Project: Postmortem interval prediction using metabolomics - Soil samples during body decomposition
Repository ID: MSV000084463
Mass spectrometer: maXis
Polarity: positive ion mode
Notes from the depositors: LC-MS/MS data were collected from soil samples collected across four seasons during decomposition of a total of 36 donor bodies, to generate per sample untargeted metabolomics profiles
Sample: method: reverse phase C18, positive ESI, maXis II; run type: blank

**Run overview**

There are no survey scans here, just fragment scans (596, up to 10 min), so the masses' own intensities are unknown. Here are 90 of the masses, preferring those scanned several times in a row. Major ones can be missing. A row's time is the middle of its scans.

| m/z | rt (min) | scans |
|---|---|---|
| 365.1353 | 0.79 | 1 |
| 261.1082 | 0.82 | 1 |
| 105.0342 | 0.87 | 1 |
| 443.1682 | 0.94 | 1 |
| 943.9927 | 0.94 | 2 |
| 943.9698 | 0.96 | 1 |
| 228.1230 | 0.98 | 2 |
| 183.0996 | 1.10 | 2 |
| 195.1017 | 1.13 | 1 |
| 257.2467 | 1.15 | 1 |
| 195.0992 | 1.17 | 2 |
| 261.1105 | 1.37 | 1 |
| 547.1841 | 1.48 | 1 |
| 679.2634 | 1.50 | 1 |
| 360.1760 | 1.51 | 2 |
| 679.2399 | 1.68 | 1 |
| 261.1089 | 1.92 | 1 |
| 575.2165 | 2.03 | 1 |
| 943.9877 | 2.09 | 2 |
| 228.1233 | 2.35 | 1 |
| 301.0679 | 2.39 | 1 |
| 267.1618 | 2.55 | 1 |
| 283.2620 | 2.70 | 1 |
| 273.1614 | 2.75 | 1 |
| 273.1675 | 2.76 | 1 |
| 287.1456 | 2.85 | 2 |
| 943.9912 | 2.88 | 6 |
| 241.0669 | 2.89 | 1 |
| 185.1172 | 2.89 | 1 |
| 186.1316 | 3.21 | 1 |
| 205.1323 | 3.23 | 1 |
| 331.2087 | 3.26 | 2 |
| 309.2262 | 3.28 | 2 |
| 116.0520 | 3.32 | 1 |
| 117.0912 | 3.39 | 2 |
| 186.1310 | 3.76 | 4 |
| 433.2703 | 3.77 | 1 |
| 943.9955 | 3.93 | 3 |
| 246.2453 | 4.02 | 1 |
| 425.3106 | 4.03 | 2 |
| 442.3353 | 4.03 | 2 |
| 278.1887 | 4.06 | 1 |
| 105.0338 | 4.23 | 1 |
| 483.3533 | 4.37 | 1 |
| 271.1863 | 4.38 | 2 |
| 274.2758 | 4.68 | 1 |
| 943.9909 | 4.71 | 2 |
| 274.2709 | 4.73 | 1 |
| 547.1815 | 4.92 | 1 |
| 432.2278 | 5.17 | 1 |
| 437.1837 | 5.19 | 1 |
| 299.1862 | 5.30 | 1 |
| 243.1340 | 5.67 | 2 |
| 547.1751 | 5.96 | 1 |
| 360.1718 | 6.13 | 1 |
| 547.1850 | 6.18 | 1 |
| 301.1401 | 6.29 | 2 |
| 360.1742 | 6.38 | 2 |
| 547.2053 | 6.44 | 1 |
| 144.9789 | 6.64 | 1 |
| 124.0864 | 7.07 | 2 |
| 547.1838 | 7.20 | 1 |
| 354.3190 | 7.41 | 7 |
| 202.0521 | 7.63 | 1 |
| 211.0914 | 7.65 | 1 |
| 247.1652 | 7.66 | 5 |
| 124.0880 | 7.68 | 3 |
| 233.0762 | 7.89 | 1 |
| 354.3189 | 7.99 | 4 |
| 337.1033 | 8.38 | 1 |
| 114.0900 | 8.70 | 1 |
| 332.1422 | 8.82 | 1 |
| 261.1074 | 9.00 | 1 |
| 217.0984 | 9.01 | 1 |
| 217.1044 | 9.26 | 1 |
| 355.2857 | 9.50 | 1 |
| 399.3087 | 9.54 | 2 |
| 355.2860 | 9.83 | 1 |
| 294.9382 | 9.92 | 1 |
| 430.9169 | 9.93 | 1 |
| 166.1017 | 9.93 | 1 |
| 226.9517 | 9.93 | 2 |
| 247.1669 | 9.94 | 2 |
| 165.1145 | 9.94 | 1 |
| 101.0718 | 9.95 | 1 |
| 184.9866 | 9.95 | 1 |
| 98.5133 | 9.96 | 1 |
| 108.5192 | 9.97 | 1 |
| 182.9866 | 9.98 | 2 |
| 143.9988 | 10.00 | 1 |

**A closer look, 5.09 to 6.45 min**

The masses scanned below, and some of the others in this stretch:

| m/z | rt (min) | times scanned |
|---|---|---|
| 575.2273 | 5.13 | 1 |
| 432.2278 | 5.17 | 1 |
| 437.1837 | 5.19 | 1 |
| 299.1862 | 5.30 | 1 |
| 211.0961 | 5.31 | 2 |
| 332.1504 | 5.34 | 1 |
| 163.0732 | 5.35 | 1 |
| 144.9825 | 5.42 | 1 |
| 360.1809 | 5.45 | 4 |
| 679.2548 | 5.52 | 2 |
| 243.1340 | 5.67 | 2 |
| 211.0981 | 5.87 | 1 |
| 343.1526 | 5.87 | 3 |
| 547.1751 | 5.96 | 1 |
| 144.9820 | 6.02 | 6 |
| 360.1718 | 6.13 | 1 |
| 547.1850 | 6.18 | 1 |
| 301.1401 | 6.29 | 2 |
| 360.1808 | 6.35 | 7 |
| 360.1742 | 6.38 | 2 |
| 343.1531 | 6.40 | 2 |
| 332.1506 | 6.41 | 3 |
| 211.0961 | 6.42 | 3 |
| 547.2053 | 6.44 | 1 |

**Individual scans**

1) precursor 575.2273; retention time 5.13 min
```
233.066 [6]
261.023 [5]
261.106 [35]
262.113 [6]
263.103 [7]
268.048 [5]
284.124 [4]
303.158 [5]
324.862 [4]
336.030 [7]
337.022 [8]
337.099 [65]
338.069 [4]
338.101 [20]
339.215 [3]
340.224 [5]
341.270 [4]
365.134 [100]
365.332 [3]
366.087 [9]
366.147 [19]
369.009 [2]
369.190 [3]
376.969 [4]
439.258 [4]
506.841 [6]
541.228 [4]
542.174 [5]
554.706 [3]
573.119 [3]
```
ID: Likely formula C31H36O9 ([M+Na]+, ion C31H36NaO9+).

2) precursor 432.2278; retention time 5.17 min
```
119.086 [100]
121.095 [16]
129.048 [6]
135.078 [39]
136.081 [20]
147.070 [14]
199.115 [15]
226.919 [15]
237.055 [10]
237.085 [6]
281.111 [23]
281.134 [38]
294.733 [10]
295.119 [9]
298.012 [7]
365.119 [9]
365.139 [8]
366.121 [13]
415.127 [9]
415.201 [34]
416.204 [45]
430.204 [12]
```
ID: Tentative formulas, best first: C23H34N3O3S+, score 0.37. Mass differences fit NH3 to 415.201.

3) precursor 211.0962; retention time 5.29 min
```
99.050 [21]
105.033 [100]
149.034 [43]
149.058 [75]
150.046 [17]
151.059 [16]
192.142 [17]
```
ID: Likely 2-(2-Hydroxyethoxy)ethyl benzoate, O=C(OCCOCCO)c1ccccc1 (C11H14O4, [M+H]+). A better scan would help confirm this. Confidence 0.71.
Possible structures for C11H14O4 [M+H]+ (probability):
2-(2-Hydroxyethoxy)ethyl benzoate, O=C(OCCOCCO)c1ccccc1, p=71%
not listed, p=29%
Peak assignments:
m/z 105.033 C7H5O+ benzoyl
m/z 149.058 C9H9O2+ (piece *CCOC(=O)c1ccccc1)

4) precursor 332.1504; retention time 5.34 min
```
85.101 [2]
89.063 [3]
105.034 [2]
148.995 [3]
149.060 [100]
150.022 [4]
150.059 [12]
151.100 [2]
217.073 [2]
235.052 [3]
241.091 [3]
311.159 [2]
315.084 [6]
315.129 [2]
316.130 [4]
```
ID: The ion is C18H22NO5+. A better scan would help confirm this. Confidence 0.96.
Peak assignments:
m/z 149.060 C9H9O2+

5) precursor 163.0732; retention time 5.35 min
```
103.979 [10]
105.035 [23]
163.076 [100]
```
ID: The ion is C10H11O2+. A better scan would help confirm this. Confidence 0.93.
Possible structures (probability):
Benzoylacetone, CC(=O)CC(=O)c1ccccc1 as [M+H]+, p=24%
Allyl benzoate, C=CCOC(=O)c1ccccc1 as [M+H]+, p=16%
3-hydroxypropyl benzoate, O=C(OCCCO)c1ccccc1 as [M+H-H2O]+, p=4%
not listed, p=56%
Peak assignments:
m/z 105.035 C7H5O+ loss of C3H6O
m/z 163.076 C10H11O2+ (precursor)

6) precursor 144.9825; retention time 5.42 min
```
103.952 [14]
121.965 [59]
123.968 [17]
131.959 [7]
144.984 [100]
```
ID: The ion is C5H2N2NaS+. A better scan would help confirm this.

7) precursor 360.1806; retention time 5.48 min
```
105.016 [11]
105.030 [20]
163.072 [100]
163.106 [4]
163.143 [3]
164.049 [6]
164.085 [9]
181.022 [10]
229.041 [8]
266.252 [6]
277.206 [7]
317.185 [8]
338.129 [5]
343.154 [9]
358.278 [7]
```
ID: Best ion formula, uncertain: C20H26NO5+. Much of the strong signal is not assigned to this ion.

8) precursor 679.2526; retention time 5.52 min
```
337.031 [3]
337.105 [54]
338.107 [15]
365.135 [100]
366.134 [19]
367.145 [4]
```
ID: Best ion formula, uncertain: C38H40NaO10+. Another ion of the same compound would help confirm this. Confidence 0.61.

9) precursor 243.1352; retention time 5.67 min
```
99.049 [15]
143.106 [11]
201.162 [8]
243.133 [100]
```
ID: The ion is C14H20NaO2+. Another ion of the same compound would help confirm this.

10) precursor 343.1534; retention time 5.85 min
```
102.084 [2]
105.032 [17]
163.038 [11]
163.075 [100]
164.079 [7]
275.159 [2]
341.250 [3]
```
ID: [M+H]+ of C20H22O5; best candidate, uncertain: Di(propylene glycol) dibenzoate, CC(COCC(C)OC(=O)c1ccccc1)OC(=O)c1ccccc1. Confidence 0.61. Class: Benzene and substituted derivatives.
Possible structures for C20H22O5 [M+H]+ (probability):
Di(propylene glycol) dibenzoate, CC(COCC(C)OC(=O)c1ccccc1)OC(=O)c1ccccc1, p=61%
2-(2-benzoyloxypropoxy)propyl benzoate, CC(COC(=O)c1ccccc1)OCC(C)OC(=O)c1ccccc1, p=11%
3-(3-benzoyloxypropoxy)propyl benzoate, O=C(OCCCOCCCOC(=O)c1ccccc1)c1ccccc1, p=10%
2-(1-benzoyloxypropan-2-yloxy)propyl benzoate, CC(COC(=O)c1ccccc1)OC(C)COC(=O)c1ccccc1, p=9%
not listed, p=9%
Peak assignments:
m/z 105.032 C7H5O+
m/z 163.038 C9H7O3+
m/z 163.075 C10H11O2+

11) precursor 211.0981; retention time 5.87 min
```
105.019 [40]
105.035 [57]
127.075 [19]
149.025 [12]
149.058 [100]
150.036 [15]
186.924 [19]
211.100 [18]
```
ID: Likely 2-(2-Hydroxyethoxy)ethyl benzoate, O=C(OCCOCCO)c1ccccc1 (C11H14O4, [M+H]+). Confidence 0.71. Class: Benzene and substituted derivatives. A better scan would help confirm this.
Possible structures for C11H14O4 [M+H]+ (probability):
2-(2-Hydroxyethoxy)ethyl benzoate, O=C(OCCOCCO)c1ccccc1, p=71%
not listed, p=29%
Peak assignments:
m/z 105.019 C3H5O4+
m/z 127.075 C7H11O2+ loss of C4H4O2
m/z 149.025 C8H5O3+
m/z 149.058 C9H9O2+ (piece *CCOC(=O)c1ccccc1)

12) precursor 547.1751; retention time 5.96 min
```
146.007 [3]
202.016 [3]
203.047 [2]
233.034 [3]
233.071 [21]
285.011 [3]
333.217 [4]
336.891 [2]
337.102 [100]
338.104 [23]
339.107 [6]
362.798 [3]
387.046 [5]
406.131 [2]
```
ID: Tentative formulas, best first: C22H31N2O14+, score 0.16.

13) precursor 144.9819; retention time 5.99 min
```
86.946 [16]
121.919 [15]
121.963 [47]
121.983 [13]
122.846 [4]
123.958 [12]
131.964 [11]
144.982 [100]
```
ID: Best ion formula, uncertain: C5H2N2NaS+. A better scan would help confirm this.

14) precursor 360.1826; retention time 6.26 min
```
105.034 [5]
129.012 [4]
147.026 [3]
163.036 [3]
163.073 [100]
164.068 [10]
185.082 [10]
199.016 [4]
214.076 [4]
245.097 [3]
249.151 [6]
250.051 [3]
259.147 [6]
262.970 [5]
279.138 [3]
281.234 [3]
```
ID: The ion is C20H26NO5+. A better scan would help confirm this. Much of the strong signal is not assigned to this ion.

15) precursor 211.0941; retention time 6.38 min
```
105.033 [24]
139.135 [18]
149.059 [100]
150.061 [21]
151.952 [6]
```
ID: Likely 2-(2-Hydroxyethoxy)ethyl benzoate, O=C(OCCOCCO)c1ccccc1 (C11H14O4, [M+H]+). A better scan would help confirm this. Confidence 0.72.
Possible structures for C11H14O4 [M+H]+ (probability):
2-(2-Hydroxyethoxy)ethyl benzoate, O=C(OCCOCCO)c1ccccc1, p=72%
not listed, p=28%
Peak assignments:
m/z 105.033 C7H5O+ benzoyl
m/z 149.059 C9H9O2+ (piece *CCOC(=O)c1ccccc1)

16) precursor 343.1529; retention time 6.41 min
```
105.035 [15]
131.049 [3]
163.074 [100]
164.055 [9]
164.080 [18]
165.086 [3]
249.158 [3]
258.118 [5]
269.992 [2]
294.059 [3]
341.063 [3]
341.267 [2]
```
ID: [M+H]+ of C20H22O5; best candidate, uncertain: Di(propylene glycol) dibenzoate, CC(COCC(C)OC(=O)c1ccccc1)OC(=O)c1ccccc1. A better scan would help confirm this. Confidence 0.53.
Possible structures for C20H22O5 [M+H]+ (probability):
Di(propylene glycol) dibenzoate, CC(COCC(C)OC(=O)c1ccccc1)OC(=O)c1ccccc1, p=53%
2-(2-benzoyloxypropoxy)propyl benzoate, CC(COC(=O)c1ccccc1)OCC(C)OC(=O)c1ccccc1, p=4%
not listed, p=43%
Peak assignments:
m/z 105.035 C7H5O+
m/z 163.074 C10H11O2+

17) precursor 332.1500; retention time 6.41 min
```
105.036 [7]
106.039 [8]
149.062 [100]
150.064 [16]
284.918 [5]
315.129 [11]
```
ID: The ion is C18H22NO5+. A better scan would help confirm this. Much of the strong signal is not assigned to this ion.

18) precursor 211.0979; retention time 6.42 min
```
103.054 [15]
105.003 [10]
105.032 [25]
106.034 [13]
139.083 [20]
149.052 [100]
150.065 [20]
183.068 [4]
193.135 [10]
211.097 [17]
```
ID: Best ion formula, uncertain: C11H15O4+. A better scan would help confirm this. Much of the strong signal is not assigned to this ion.

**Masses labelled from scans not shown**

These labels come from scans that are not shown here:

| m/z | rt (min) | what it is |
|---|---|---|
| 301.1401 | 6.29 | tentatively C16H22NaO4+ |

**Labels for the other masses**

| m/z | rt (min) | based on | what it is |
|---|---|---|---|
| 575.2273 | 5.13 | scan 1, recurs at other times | probably C31H36O9 [M+Na]+ (perhaps background, or a peak's tail) |
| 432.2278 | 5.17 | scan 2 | unknown |
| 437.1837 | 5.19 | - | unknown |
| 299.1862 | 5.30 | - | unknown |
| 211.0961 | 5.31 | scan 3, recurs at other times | likely 2-(2-Hydroxyethoxy)ethyl benzoate, C11H14O4 [M+H]+, usually a lab contaminant (perhaps background, or a peak's tail) |
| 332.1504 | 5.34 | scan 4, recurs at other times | probably C18H22NO5+ (perhaps background, or a peak's tail) |
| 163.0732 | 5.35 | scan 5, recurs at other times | probably C10H11O2+ (perhaps background, or a peak's tail) |
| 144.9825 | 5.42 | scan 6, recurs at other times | probably C5H2N2NaS+ (perhaps background, or a peak's tail) |
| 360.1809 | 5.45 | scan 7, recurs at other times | tentatively C20H26NO5+ (the spectrum may be mixed) (perhaps background, or a peak's tail) |
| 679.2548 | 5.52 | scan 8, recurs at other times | tentatively C38H40NaO10+ (perhaps background, or a peak's tail) |
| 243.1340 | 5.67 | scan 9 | probably C14H20NaO2+ |
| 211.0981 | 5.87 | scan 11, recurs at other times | likely 2-(2-Hydroxyethoxy)ethyl benzoate, C11H14O4 [M+H]+, usually a lab contaminant (perhaps background, or a peak's tail) |
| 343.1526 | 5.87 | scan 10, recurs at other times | tentatively Di(propylene glycol) dibenzoate, C20H22O5 [M+H]+, usually a lab contaminant (perhaps background, or a peak's tail) |
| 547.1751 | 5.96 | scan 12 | unknown |
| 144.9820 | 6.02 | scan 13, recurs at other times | tentatively C5H2N2NaS+ (perhaps background, or a peak's tail) |
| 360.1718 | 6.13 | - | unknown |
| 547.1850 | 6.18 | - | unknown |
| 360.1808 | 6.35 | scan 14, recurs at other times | probably C20H26NO5+ (the spectrum may be mixed) (perhaps background, or a peak's tail) |
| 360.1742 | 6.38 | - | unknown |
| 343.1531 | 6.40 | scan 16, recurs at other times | tentatively Di(propylene glycol) dibenzoate, C20H22O5 [M+H]+, usually a lab contaminant (perhaps background, or a peak's tail) |
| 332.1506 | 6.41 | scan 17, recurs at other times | probably C18H22NO5+ (the spectrum may be mixed) (perhaps background, or a peak's tail) |
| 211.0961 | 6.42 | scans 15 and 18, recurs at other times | likely 2-(2-Hydroxyethoxy)ethyl benzoate, C11H14O4 [M+H]+, usually a lab contaminant (perhaps background, or a peak's tail) |
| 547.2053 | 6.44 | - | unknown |